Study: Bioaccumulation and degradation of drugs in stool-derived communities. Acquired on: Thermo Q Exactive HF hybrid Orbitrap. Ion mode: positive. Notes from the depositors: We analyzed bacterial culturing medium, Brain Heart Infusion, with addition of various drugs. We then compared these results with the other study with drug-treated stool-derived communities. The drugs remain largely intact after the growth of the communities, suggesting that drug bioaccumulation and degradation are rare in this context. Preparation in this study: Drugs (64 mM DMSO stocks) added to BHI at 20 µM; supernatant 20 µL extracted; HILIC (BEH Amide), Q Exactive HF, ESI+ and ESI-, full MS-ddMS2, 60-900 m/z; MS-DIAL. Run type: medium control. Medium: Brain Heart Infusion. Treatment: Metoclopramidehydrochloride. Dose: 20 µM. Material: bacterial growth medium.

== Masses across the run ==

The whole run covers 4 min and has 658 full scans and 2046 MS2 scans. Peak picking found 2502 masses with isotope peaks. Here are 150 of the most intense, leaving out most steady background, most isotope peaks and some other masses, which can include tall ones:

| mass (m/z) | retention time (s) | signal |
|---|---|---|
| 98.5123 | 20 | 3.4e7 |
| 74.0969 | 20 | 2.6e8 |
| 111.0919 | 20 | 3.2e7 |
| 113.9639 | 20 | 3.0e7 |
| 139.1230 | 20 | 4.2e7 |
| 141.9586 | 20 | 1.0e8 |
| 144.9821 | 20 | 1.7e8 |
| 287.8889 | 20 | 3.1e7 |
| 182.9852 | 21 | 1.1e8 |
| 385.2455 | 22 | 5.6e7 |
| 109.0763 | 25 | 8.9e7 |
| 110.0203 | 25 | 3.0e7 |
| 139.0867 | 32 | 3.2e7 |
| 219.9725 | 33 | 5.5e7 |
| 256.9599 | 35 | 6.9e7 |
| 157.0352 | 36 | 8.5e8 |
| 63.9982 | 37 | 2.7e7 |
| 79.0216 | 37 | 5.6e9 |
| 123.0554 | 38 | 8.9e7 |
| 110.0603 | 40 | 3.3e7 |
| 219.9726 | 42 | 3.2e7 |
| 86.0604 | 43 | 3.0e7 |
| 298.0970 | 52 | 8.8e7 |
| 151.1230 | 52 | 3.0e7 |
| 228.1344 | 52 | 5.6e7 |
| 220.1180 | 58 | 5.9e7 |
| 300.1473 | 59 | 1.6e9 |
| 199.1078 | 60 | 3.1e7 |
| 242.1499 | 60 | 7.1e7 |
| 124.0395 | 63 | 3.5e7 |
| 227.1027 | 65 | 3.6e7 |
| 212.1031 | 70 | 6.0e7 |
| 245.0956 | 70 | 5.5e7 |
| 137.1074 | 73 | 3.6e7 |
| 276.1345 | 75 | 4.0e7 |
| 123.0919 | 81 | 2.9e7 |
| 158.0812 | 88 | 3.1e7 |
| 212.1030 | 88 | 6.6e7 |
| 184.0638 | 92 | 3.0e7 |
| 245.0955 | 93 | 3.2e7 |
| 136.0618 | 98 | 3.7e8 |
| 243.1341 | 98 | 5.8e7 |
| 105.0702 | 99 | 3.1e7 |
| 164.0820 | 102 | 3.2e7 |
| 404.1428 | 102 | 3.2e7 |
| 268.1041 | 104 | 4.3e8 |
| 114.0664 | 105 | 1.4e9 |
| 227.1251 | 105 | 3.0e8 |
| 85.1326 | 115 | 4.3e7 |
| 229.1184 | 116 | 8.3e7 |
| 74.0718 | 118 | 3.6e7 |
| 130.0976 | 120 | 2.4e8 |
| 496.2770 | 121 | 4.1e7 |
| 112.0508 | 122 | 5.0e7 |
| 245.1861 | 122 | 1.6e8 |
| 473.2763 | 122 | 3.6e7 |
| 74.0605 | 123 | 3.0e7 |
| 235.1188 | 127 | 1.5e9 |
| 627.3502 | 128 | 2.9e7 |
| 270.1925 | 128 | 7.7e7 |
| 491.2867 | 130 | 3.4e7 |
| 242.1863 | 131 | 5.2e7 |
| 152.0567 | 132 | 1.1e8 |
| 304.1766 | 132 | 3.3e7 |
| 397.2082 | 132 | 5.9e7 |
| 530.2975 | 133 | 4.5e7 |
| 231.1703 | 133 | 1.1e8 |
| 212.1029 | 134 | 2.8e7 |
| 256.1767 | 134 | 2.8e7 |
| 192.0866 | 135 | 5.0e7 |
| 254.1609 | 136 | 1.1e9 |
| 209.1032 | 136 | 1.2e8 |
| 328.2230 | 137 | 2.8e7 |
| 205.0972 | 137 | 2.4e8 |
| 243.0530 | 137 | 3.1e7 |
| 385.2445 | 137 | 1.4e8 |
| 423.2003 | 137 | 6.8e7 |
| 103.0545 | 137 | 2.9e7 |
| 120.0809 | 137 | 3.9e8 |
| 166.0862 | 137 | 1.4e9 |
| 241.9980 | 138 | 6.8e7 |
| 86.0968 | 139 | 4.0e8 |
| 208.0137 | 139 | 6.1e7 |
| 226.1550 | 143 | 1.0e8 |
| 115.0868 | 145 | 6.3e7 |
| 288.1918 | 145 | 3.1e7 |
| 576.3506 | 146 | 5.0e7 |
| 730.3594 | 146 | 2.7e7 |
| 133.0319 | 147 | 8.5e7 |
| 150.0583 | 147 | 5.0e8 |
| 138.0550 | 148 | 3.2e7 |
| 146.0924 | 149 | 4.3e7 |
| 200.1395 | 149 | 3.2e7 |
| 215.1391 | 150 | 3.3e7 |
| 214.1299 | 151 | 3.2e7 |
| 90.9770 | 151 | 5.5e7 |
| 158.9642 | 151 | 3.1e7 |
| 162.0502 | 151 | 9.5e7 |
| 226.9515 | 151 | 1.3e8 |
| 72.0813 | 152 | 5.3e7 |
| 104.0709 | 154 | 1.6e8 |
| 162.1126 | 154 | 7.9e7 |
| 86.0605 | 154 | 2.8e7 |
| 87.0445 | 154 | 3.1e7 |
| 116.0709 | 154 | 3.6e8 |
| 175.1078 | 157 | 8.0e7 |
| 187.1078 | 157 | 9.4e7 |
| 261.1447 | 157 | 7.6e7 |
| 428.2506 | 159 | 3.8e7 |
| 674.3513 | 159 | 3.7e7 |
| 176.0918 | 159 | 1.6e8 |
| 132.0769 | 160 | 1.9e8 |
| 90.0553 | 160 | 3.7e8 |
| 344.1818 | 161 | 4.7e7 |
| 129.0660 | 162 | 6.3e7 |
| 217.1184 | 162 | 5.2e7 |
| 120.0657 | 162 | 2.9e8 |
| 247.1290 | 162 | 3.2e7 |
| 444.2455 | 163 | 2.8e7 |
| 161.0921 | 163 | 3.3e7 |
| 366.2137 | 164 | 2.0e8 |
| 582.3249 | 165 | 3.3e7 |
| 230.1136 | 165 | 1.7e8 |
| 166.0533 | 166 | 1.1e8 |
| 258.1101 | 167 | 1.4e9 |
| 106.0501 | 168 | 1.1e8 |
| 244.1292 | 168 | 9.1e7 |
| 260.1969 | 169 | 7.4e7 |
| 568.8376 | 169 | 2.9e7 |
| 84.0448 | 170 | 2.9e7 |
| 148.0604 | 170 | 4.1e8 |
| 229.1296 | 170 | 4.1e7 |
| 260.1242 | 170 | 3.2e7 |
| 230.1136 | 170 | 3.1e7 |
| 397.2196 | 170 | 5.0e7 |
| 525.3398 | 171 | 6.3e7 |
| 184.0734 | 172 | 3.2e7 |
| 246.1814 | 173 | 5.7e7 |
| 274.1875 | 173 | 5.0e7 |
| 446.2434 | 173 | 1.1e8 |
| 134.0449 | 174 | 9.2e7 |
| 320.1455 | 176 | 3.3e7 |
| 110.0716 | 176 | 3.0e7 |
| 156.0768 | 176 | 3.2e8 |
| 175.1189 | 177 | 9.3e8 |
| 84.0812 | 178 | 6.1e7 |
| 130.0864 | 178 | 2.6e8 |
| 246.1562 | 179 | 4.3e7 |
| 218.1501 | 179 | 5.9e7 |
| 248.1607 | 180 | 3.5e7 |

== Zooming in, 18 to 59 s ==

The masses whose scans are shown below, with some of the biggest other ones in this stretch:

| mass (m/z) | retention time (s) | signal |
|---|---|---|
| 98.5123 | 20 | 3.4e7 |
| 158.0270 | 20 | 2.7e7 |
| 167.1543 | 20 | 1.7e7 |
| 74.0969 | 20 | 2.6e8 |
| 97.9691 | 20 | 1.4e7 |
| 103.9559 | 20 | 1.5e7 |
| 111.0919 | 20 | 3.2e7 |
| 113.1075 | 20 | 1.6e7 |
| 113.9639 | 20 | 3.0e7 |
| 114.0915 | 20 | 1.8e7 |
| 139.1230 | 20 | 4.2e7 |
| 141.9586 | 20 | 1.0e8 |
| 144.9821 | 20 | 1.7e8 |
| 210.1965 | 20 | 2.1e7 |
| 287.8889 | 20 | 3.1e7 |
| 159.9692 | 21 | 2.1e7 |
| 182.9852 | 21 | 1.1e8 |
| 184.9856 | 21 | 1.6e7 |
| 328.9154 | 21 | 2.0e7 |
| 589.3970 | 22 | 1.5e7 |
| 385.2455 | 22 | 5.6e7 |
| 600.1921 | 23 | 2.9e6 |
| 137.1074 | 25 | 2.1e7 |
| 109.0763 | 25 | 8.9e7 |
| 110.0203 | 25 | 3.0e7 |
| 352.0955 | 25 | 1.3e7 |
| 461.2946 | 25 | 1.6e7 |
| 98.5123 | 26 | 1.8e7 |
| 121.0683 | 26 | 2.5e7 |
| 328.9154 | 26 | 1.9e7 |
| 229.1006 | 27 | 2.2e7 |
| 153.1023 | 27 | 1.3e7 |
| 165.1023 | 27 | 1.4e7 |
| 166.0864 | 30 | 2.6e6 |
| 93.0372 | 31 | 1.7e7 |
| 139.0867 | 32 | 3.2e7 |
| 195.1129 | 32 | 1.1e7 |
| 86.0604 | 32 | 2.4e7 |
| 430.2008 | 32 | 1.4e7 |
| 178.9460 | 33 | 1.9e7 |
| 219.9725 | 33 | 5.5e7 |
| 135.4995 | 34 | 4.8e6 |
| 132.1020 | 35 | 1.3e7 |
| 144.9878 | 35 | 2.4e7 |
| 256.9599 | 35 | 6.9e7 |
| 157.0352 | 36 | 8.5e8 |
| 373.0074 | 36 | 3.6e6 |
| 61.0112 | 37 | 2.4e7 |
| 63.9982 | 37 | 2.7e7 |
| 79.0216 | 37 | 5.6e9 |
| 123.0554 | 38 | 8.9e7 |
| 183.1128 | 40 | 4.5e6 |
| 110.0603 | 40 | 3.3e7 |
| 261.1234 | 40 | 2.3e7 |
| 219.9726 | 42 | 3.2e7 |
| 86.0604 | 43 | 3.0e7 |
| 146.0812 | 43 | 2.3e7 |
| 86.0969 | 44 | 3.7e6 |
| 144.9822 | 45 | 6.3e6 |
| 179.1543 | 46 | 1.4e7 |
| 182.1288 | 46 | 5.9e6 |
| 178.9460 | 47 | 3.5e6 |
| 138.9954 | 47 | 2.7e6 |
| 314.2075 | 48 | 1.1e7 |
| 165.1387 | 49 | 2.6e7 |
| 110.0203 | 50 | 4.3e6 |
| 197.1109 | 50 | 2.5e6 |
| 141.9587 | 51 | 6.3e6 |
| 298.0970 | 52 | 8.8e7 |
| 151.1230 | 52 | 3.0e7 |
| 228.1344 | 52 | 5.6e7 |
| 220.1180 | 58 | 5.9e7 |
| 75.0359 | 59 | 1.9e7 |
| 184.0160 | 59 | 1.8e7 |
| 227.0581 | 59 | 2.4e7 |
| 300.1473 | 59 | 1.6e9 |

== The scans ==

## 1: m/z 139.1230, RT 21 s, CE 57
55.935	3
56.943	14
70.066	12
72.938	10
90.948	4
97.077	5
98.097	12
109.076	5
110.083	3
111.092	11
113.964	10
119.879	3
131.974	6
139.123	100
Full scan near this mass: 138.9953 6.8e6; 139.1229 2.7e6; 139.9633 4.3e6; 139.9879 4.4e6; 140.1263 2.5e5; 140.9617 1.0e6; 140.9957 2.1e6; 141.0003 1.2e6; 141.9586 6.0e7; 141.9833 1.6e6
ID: Ion formula probably C8H15N2+. The spectrum may be mixed.

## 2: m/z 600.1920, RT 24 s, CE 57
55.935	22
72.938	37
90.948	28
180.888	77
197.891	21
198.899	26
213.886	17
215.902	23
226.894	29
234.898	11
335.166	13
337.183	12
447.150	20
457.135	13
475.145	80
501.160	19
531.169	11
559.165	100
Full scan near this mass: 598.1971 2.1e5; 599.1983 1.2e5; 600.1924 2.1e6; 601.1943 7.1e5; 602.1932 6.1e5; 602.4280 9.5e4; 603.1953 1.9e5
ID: No formula scored well. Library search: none.

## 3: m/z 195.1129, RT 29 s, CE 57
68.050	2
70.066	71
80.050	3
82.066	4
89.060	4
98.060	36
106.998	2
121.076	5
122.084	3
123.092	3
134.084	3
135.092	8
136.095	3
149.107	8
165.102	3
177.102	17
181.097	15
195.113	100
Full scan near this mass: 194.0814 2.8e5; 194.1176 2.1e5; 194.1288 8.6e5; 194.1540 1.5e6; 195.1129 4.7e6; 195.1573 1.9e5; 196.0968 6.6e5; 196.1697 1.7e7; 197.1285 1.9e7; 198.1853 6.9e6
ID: Ion formula C10H15N2O2+; adduct and structure open. Confidence 0.99.
Annotated peaks:
70.066 C4H8N+
82.066 C5H8N+
98.060 C5H8NO+ loss of C5H7NO
121.076 C7H9N2+ loss of C3H6O2
135.092 C8H11N2+ loss of C2H4O2
149.107 C9H13N2+ loss of CH2O2
165.102 C9H13N2O+ loss of CH2O
177.102 C10H13N2O+ loss of H2O
181.097 C9H13N2O2+ loss of CH2
195.113 C10H15N2O2+ (precursor)

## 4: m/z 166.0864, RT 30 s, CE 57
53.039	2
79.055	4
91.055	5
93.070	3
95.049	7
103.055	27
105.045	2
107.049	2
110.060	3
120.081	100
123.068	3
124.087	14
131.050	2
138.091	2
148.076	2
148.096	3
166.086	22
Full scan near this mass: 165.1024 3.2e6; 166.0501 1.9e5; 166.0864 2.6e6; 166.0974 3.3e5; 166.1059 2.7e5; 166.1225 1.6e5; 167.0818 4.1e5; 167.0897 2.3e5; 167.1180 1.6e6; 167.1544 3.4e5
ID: Formula C9H11NO2, ion [M+H]+. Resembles Phenylalanine (NC(Cc1ccccc1)C(=O)O) but not peak for peak; possibly an isomer. Class: Organic acids and derivatives / Carboxylic acids and derivatives.
Annotated peaks:
53.039 C4H5+
79.055 C6H7+ loss of C3H5NO2
91.055 C7H7+ loss of C2H5NO2
93.070 C7H9+ loss of C2H3NO2
95.049 C6H7O+ loss of C3H5NO
103.055 C8H7+ loss of CH5NO2
107.049 C7H7O+ loss of C2H5NO
120.081 C8H10N+ loss of CH2O2
166.086 C9H12NO2+ (precursor)

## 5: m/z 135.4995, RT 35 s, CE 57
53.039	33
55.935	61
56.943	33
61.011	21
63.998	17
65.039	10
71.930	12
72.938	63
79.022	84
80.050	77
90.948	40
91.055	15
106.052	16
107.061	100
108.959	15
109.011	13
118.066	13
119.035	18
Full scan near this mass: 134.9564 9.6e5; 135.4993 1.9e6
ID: No formula scored well. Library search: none.

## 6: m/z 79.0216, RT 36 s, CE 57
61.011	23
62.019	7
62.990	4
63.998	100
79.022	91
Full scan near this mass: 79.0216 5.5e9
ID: C2H6OS, seen as [M+H]+; assigned to Dimethyl sulfoxide, C[S+](C)[O-]. Confidence 0.90.
Possible structures for C2H6OS [M+H]+ (probability):
Dimethyl sulfoxide, C[S+](C)[O-] (90%)
something else (10%)
Annotated peaks:
61.011 C2H5S+ loss of H2O
79.022 C2H7OS+ (precursor)

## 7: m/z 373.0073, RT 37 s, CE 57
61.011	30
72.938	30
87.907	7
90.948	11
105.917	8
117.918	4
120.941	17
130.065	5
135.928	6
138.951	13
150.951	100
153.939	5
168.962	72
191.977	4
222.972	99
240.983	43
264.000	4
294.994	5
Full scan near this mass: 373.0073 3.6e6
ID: Reads as inorganic or metal-containing ion. Confidence 0.80.

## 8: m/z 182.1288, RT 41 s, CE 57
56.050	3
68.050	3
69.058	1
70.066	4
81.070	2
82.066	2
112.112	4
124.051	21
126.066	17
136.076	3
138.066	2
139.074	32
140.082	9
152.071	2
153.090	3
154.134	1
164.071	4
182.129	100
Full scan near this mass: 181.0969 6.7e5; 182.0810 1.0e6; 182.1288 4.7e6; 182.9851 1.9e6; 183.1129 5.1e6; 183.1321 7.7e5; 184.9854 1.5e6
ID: C9H16N3O+; most likely C9H15N3O as [M+H]+. No structure assigned. Confidence 0.88.
Annotated peaks:
56.050 C3H6N+
68.050 C4H6N+
70.066 C4H8N+
81.070 C6H9+
82.066 C5H8N+
112.112 C7H14N+ loss of C2H2N2O
124.051 C5H6N3O+ loss of C4H10
126.066 C5H8N3O+ loss of C4H8
136.076 C8H10NO+ loss of CH6N2
138.066 C6H8N3O+ loss of C3H8
139.074 C6H9N3O+•
140.082 C6H10N3O+ loss of C3H6
153.090 C7H11N3O+•
182.129 C9H16N3O+ (precursor)

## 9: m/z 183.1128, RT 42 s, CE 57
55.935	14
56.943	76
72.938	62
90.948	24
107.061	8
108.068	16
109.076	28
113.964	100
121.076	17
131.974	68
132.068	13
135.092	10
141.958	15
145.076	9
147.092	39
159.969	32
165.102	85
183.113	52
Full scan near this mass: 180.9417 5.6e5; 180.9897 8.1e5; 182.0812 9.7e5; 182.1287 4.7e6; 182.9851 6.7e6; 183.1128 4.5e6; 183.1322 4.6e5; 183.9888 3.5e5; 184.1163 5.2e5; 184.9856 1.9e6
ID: Ion formula C9H15N2O2+; adduct and structure open. This scan alone may not settle the call. Much of the strong signal is not assigned to this ion. The spectrum may be mixed.

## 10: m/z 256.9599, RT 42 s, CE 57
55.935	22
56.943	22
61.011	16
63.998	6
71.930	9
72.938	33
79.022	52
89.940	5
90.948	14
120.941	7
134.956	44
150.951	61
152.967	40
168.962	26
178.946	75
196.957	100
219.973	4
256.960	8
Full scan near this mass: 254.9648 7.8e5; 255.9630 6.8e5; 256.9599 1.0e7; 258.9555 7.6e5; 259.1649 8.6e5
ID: Reads as inorganic or metal-containing ion. Confidence 0.80.

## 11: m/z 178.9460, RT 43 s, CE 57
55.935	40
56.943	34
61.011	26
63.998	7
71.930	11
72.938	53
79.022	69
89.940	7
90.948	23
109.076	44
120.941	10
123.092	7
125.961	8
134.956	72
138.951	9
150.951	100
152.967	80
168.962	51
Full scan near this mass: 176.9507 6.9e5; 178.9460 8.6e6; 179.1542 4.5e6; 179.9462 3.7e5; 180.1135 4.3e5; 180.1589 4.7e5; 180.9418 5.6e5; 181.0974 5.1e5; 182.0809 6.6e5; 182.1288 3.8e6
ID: Reads as inorganic or metal-containing ion. Confidence 0.80.

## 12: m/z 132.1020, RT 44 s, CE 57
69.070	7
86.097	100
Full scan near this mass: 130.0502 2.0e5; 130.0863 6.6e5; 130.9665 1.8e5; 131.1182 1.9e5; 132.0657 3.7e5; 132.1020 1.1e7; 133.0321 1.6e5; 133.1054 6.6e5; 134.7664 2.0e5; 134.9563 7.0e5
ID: Tentatively Isoleucine, CCC(C)C(N)C(=O)O or a related isomer (C6H13NO2, [M+H]+). Confidence 0.53. Class: Carboxylic acids and derivatives.
Annotated peaks:
69.070 C5H9+ loss of CH5NO2
86.097 C5H12N+ loss of CH2O2

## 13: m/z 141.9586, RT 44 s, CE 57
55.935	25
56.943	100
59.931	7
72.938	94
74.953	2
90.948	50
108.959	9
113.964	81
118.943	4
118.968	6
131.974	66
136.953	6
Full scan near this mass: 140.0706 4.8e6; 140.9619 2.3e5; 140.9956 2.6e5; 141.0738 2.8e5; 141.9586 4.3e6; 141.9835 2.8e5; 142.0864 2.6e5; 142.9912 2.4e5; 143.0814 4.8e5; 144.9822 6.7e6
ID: Reads as inorganic or metal-containing ion. Confidence 0.80.

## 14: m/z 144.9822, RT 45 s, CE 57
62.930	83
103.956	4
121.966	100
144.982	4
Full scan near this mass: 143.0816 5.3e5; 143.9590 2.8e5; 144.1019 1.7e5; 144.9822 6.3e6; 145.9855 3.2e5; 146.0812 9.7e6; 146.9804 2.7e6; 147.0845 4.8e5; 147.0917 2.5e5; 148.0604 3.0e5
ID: Reads as inorganic or metal-containing ion. Confidence 0.80.

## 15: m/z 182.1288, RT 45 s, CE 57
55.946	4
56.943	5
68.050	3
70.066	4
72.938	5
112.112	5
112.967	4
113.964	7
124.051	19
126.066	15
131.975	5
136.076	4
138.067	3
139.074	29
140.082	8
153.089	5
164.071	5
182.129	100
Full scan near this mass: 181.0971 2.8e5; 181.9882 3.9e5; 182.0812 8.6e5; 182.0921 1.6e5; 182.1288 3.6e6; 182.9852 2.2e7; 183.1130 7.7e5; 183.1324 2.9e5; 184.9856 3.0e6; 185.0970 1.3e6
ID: C9H16N3O+; most likely C9H15N3O as [M+H]+. No structure assigned. Confidence 0.86.
Annotated peaks:
68.050 C4H6N+
70.066 C4H8N+
112.112 C7H14N+ loss of C2H2N2O
124.051 C5H6N3O+ loss of C4H10
126.066 C5H8N3O+ loss of C4H8
136.076 C8H10NO+ loss of CH6N2
138.067 C6H8N3O+ loss of C3H8
139.074 C6H9N3O+•
140.082 C6H10N3O+ loss of C3H6
153.089 C7H11N3O+•
182.129 C9H16N3O+ (precursor)

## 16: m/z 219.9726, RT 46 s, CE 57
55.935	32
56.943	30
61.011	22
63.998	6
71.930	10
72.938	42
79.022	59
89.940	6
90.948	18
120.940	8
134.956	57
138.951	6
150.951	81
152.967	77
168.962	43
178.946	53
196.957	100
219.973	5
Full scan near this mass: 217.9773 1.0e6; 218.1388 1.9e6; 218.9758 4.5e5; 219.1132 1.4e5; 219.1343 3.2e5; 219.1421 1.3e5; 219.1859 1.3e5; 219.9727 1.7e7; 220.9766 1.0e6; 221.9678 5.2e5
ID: Reads as inorganic or metal-containing ion. Confidence 0.80.

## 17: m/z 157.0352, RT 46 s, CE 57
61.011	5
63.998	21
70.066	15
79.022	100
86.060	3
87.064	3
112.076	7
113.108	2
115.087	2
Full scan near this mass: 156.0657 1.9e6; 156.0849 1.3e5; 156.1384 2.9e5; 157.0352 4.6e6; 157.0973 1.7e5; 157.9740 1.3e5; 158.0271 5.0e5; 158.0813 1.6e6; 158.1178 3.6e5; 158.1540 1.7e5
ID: Elutes with scan 6, and together they fit one molecule, C2H6OS, as [M+H]+ there and [2M+H]+ here. From this scan alone: The ion at 79.022 would be the monomer if this is a proton-bound dimer. No formula scored well. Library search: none.

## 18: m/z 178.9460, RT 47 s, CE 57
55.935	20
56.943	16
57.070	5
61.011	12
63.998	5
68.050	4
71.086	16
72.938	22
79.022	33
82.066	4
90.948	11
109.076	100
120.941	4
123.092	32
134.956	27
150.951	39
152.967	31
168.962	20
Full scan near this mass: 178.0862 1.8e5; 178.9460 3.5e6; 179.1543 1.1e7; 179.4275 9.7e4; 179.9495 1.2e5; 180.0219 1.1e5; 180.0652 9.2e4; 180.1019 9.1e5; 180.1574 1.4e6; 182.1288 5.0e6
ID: Probably not a sample metabolite as such: iron adduct ion, FeC3H7O3S+. Confidence 0.97. The spectrum may be mixed.

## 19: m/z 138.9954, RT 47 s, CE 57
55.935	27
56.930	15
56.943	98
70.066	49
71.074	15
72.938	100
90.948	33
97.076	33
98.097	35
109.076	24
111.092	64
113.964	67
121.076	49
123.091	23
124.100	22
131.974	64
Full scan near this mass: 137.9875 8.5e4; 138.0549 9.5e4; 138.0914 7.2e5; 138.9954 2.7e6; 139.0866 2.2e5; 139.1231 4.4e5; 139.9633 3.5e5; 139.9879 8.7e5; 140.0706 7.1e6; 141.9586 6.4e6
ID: Reads as inorganic or metal-containing ion. Confidence 0.80.

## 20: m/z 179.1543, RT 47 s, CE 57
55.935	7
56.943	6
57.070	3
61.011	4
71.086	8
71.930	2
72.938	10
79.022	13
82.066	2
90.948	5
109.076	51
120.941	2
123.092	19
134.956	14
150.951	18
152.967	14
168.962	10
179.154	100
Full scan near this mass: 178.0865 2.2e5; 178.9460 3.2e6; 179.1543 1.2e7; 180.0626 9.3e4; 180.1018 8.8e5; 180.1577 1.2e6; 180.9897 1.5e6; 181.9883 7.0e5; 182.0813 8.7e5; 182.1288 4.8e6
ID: Ion formula probably C11H19N2+.

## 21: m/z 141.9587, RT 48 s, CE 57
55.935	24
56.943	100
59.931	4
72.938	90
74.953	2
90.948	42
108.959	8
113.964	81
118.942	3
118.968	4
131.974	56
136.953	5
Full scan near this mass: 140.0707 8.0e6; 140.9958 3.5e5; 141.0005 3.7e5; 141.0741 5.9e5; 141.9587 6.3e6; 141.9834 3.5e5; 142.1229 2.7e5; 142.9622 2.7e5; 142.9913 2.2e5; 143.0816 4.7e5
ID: Reads as inorganic or metal-containing ion. Confidence 0.80.

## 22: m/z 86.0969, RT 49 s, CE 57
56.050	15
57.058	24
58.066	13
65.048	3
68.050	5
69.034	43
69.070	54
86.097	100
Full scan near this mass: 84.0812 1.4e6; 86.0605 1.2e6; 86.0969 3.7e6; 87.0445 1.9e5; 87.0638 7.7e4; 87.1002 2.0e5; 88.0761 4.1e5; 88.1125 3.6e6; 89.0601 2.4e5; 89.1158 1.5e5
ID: C5H12N+; most likely C5H11N as [M+H]+. No structure assigned. Confidence 0.79.
Possible structures for C5H11N [M+H]+ (probability):
pentan-2-imine, CCCC(C)=N (15%)
Piperidine, C1CCNCC1 (10%)
something else (75%)
Annotated peaks:
56.050 C3H6N+ loss of C2H6
58.066 C3H8N+ loss of C2H4
69.070 C5H9+ loss of NH3
86.097 C5H12N+ (precursor)

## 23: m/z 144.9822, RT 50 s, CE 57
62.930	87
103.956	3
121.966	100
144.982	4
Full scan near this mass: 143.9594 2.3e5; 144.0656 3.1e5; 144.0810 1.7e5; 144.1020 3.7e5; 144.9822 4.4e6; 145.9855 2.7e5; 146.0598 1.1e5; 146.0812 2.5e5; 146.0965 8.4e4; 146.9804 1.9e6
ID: Reads as inorganic or metal-containing ion. Confidence 0.80.

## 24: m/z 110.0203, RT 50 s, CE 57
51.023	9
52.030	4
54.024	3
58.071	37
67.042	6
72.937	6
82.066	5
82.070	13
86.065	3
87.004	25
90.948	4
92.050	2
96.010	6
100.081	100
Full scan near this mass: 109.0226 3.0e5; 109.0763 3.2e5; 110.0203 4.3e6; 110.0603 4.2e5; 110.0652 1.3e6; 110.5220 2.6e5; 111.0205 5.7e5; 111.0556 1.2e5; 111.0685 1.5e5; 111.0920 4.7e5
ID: Reads as inorganic or metal-containing ion. This scan alone may not settle the call. Confidence 0.90.

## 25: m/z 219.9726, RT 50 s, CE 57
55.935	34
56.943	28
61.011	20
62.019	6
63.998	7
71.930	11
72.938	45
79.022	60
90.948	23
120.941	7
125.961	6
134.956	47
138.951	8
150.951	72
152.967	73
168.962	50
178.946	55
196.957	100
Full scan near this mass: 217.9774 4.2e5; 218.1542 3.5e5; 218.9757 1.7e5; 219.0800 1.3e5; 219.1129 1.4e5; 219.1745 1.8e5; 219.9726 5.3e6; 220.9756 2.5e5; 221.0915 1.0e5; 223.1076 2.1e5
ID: Reads as inorganic or metal-containing ion. Confidence 0.80.

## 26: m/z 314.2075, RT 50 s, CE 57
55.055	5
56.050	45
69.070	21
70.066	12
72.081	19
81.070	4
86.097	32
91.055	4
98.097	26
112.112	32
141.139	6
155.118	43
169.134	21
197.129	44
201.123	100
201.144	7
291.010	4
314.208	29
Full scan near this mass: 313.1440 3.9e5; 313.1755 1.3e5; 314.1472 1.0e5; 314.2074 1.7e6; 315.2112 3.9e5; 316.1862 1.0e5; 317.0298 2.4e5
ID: C15H28N3O4+; most likely C15H27N3O4 as [M+H]+. No structure assigned. Confidence 0.78. Class: Carboxylic acids and derivatives.
Annotated peaks:
55.055 C4H7+
56.050 C3H6N+
69.070 C5H9+
70.066 C4H8N+
72.081 C4H10N+
86.097 C5H12N+
98.097 C6H12N+
112.112 C7H14N+
141.139 C8H17N2+
155.118 C8H15N2O+
169.134 C9H17N2O+
197.129 C10H17N2O2+
201.123 C9H17N2O3+
314.208 C15H28N3O4+ (precursor)

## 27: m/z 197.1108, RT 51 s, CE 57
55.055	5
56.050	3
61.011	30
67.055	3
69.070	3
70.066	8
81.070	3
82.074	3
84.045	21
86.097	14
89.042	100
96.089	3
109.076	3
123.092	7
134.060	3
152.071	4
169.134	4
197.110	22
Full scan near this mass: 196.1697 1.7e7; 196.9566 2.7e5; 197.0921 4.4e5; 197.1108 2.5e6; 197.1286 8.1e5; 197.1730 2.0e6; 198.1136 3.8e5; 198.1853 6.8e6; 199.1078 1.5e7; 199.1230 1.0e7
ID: Ion formula probably C10H17N2S+. Confidence 0.59. The spectrum may be mixed.
Annotated peaks:
55.055 C4H7+
61.011 C2H5S+
70.066 C4H8N+
86.097 C5H12N+
89.042 C4H9S+
123.092 C7H11N2+ loss of C3H6S
197.110 C10H17N2S+ (precursor)

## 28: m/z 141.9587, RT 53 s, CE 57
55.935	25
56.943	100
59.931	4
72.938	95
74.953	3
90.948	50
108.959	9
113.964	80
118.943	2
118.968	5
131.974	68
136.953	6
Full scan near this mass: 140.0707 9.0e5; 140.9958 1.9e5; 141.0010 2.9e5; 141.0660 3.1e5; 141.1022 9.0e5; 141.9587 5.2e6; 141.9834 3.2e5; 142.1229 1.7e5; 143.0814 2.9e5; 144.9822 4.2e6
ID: Reads as inorganic or metal-containing ion. Confidence 0.80.

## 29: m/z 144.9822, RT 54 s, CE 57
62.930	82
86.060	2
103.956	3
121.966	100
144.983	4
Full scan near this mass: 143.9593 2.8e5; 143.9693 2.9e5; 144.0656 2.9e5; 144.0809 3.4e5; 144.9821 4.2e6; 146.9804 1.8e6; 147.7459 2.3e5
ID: Reads as inorganic or metal-containing ion. Confidence 0.80.

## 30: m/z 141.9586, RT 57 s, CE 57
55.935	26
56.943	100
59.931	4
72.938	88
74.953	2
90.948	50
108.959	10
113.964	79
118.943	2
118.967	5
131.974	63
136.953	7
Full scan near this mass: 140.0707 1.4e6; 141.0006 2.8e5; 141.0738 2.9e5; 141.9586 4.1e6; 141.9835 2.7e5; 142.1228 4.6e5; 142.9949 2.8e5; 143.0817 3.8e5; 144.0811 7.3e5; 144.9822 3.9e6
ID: Reads as inorganic or metal-containing ion. Confidence 0.80.

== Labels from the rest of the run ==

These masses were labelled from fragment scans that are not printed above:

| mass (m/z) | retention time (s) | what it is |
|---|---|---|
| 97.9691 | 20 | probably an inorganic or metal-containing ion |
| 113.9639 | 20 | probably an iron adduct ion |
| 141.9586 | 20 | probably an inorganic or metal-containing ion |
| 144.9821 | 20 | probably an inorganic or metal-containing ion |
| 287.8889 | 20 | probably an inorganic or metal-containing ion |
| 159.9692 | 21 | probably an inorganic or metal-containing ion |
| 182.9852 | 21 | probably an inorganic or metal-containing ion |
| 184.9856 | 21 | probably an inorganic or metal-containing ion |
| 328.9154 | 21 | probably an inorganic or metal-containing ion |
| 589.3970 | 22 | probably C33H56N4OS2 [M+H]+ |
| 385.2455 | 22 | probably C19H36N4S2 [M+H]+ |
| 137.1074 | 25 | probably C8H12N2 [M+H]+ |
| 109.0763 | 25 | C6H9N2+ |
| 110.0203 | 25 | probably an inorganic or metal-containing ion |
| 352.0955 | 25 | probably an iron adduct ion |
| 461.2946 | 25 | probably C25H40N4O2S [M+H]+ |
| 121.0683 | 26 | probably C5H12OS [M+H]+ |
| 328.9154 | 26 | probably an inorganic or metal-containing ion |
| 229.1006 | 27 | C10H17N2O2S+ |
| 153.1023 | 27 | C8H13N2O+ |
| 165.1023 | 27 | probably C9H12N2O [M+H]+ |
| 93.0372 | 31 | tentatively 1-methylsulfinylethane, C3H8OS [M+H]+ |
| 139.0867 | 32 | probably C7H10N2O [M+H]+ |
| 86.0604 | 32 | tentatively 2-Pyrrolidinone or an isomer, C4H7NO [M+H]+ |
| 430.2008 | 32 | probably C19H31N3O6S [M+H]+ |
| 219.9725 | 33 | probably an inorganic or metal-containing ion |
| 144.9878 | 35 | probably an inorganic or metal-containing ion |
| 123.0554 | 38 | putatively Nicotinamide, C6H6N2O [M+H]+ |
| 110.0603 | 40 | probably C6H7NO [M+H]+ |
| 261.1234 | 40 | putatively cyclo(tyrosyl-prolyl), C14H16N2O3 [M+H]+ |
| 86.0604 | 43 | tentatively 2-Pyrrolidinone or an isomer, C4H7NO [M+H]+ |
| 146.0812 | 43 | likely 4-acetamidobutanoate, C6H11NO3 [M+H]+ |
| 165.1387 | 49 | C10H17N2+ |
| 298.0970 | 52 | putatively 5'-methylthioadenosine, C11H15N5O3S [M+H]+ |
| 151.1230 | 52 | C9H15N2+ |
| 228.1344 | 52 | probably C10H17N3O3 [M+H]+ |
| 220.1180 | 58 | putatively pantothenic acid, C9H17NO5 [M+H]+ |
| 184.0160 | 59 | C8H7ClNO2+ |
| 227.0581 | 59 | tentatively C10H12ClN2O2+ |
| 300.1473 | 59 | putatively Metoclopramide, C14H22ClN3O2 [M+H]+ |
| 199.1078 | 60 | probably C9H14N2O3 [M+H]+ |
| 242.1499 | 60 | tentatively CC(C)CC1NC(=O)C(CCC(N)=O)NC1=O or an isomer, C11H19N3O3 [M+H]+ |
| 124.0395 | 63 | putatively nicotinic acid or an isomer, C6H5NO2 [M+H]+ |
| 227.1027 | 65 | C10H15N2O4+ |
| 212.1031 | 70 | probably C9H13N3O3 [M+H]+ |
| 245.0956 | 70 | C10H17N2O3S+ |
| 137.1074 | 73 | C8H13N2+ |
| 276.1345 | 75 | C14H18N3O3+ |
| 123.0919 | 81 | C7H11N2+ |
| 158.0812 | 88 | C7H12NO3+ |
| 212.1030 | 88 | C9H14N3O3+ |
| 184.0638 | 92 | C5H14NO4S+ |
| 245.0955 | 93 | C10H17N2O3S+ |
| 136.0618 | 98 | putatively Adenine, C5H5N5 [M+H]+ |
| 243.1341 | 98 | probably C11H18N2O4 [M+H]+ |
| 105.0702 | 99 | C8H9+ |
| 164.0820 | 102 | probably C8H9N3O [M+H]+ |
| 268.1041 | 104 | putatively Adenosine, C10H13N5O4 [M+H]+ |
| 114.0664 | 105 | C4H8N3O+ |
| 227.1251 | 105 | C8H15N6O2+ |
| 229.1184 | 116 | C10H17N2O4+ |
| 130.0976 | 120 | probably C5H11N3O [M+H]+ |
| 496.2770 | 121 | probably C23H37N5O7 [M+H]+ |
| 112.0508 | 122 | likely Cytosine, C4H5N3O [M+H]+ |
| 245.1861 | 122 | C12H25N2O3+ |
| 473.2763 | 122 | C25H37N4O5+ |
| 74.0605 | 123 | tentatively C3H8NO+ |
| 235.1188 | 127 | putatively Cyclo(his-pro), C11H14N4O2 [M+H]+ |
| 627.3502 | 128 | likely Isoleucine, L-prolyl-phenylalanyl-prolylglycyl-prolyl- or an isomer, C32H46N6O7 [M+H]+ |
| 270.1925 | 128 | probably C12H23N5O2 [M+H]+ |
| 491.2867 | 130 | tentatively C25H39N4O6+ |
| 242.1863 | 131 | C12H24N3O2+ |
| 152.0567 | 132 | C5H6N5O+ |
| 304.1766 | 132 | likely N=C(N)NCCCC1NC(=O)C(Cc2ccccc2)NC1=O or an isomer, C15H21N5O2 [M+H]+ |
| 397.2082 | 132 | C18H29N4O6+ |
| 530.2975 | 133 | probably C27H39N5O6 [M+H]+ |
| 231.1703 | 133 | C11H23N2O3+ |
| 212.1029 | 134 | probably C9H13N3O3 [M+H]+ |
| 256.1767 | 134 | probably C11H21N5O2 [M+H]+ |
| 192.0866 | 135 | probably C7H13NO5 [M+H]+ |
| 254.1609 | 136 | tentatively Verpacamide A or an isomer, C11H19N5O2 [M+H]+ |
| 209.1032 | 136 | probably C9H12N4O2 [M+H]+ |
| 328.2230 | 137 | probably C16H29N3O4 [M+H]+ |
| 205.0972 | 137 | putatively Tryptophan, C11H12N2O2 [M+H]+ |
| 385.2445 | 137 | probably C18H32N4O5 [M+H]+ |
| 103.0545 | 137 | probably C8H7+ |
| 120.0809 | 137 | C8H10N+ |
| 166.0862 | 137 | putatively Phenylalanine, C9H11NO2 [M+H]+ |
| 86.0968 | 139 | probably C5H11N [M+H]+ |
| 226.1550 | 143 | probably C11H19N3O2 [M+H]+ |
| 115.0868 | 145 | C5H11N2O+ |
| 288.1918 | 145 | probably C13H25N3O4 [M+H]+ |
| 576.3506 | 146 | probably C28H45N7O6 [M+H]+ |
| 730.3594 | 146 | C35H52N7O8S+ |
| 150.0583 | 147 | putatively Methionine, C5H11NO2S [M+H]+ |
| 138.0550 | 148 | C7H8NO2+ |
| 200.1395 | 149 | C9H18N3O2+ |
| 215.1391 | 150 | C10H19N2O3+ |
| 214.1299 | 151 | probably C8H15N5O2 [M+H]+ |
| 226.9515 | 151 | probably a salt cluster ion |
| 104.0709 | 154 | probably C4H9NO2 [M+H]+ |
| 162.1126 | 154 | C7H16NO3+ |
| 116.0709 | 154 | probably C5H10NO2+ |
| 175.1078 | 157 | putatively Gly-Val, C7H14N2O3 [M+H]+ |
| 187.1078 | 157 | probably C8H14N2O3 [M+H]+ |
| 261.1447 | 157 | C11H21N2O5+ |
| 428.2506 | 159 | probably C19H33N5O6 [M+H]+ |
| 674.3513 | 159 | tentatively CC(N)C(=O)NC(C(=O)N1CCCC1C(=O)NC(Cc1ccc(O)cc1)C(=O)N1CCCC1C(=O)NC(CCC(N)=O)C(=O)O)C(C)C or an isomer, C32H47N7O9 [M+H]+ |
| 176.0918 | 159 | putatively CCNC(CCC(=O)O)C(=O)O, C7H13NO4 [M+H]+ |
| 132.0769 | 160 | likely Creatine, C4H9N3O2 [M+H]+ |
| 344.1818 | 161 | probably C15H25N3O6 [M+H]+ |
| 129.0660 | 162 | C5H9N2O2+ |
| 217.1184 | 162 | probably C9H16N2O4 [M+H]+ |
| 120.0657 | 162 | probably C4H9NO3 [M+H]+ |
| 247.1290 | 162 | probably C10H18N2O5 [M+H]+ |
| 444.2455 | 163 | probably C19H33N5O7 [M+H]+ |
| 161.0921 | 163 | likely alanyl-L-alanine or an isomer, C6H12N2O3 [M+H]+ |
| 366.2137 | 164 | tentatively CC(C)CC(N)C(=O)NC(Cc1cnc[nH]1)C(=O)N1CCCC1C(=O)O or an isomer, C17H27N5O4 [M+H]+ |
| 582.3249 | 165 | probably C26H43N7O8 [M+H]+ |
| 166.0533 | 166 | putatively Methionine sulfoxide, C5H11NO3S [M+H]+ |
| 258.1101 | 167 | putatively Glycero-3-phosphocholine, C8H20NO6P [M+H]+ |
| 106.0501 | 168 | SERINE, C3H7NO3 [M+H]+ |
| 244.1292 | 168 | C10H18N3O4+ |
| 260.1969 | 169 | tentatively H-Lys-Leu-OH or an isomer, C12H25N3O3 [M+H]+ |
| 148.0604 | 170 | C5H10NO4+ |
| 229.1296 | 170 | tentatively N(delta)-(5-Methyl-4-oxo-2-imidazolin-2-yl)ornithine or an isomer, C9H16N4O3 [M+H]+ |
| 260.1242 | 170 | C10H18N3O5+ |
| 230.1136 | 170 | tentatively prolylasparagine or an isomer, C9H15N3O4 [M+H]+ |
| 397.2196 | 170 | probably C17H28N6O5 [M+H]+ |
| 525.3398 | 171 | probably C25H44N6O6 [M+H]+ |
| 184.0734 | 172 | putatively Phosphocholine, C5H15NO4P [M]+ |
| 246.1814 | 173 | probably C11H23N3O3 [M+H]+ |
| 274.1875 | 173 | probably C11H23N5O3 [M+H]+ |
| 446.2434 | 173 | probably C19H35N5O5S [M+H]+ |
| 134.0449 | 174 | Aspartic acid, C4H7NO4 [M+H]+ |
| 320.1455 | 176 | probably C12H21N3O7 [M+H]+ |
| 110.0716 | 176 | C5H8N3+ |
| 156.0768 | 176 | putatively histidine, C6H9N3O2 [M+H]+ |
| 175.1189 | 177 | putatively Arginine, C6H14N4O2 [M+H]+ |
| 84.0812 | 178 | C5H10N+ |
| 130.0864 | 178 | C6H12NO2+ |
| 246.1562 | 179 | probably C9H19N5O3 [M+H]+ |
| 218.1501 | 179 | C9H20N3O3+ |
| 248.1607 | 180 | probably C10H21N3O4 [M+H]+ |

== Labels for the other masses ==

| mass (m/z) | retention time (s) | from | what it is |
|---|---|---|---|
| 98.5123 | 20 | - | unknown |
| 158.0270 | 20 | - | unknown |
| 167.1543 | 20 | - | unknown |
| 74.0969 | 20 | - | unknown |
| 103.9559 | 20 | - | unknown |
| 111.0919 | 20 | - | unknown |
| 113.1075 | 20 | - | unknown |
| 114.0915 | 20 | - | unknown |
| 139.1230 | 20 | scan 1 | tentatively C8H15N2+ (the spectrum may be mixed) |
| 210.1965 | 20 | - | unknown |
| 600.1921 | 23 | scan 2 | unknown |
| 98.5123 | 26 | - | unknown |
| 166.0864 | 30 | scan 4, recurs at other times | tentatively Phenylalanine or an isomer, C9H11NO2 [M+H]+ (perhaps background, or a peak's tail) |
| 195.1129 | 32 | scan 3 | C10H15N2O2+ |
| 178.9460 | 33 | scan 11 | probably an inorganic or metal-containing ion |
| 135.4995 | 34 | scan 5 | unknown |
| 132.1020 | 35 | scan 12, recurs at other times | tentatively Isoleucine or an isomer, C6H13NO2 [M+H]+ (perhaps background, or a peak's tail) |
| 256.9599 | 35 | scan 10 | probably an inorganic or metal-containing ion |
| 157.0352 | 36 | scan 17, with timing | probably [2M+H]+ of the molecule that gives 79.0216 (Dimethyl sulfoxide), usually a lab contaminant |
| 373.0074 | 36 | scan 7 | probably an inorganic or metal-containing ion |
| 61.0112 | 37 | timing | probably [M+H-H2O]+ of the molecule that gives 79.0216 (Dimethyl sulfoxide), usually a lab contaminant |
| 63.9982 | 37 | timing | probably an in-source fragment of the molecule that gives 79.0216 (Dimethyl sulfoxide), usually a lab contaminant |
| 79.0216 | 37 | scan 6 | Dimethyl sulfoxide, C2H6OS [M+H]+, usually a lab contaminant |
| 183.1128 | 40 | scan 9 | probably C9H15N2O2+ (the spectrum may be mixed) |
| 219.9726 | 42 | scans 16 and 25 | probably an inorganic or metal-containing ion |
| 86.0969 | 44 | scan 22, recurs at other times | probably C5H11N [M+H]+ (perhaps background, or a peak's tail) |
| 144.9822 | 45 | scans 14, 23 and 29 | probably an inorganic or metal-containing ion |
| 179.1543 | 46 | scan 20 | tentatively C11H19N2+ |
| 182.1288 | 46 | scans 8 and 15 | probably C9H15N3O [M+H]+ |
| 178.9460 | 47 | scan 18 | probably an iron adduct ion |
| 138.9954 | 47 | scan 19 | probably an inorganic or metal-containing ion |
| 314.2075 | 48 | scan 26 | probably C15H27N3O4 [M+H]+ |
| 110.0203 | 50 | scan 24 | probably an inorganic or metal-containing ion |
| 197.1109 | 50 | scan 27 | tentatively C10H17N2S+ (the spectrum may be mixed) |
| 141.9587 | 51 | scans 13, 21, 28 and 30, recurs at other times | probably an inorganic or metal-containing ion (perhaps background, or a peak's tail) |
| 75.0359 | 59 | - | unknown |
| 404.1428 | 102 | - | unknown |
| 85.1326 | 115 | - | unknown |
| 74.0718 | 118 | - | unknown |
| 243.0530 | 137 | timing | probably [M+K]+ of the molecule that gives 205.0972 (putatively Tryptophan) |
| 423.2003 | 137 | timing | probably [M+K]+ of the molecule that gives 385.2445 (C18H32N4O5) |
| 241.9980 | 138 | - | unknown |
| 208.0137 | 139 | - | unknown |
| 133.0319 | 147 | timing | probably [M+H-NH3]+ of the molecule that gives 150.0583 (putatively Methionine) |
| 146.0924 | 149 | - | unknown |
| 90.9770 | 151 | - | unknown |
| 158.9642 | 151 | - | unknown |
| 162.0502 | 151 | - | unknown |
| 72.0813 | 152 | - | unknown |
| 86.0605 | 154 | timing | probably [M+H-H2O]+ of the molecule that gives 104.0709 (C4H9NO2) |
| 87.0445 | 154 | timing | probably [M+H-NH3]+ of the molecule that gives 104.0709 (C4H9NO2) |
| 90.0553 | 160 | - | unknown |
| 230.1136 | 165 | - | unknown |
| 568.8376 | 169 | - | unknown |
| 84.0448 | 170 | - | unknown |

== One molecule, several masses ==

- At 37 s, 4 masses probably come from one molecule, Dimethyl sulfoxide (C2H6OS), usually a lab contaminant: 79.0216 [M+H]+, 61.0112 [M+H-H2O]+, 157.0352 [2M+H]+ and 63.9982 fragment.
- At 137 s, 2 masses probably come from one molecule, putatively Tryptophan (C11H12N2O2): 205.0972 [M+H]+ and 243.0530 [M+K]+.
- At 137 s, 2 masses probably come from one molecule, C18H32N4O5: 385.2445 [M+H]+ and 423.2003 [M+K]+.
- At 147 s, 2 masses probably come from one molecule, putatively Methionine (C5H11NO2S): 150.0583 [M+H]+ and 133.0319 [M+H-NH3]+.
- At 154 s, 3 masses probably come from one molecule, C4H9NO2: 104.0709 [M+H]+, 86.0605 [M+H-H2O]+ and 87.0445 [M+H-NH3]+.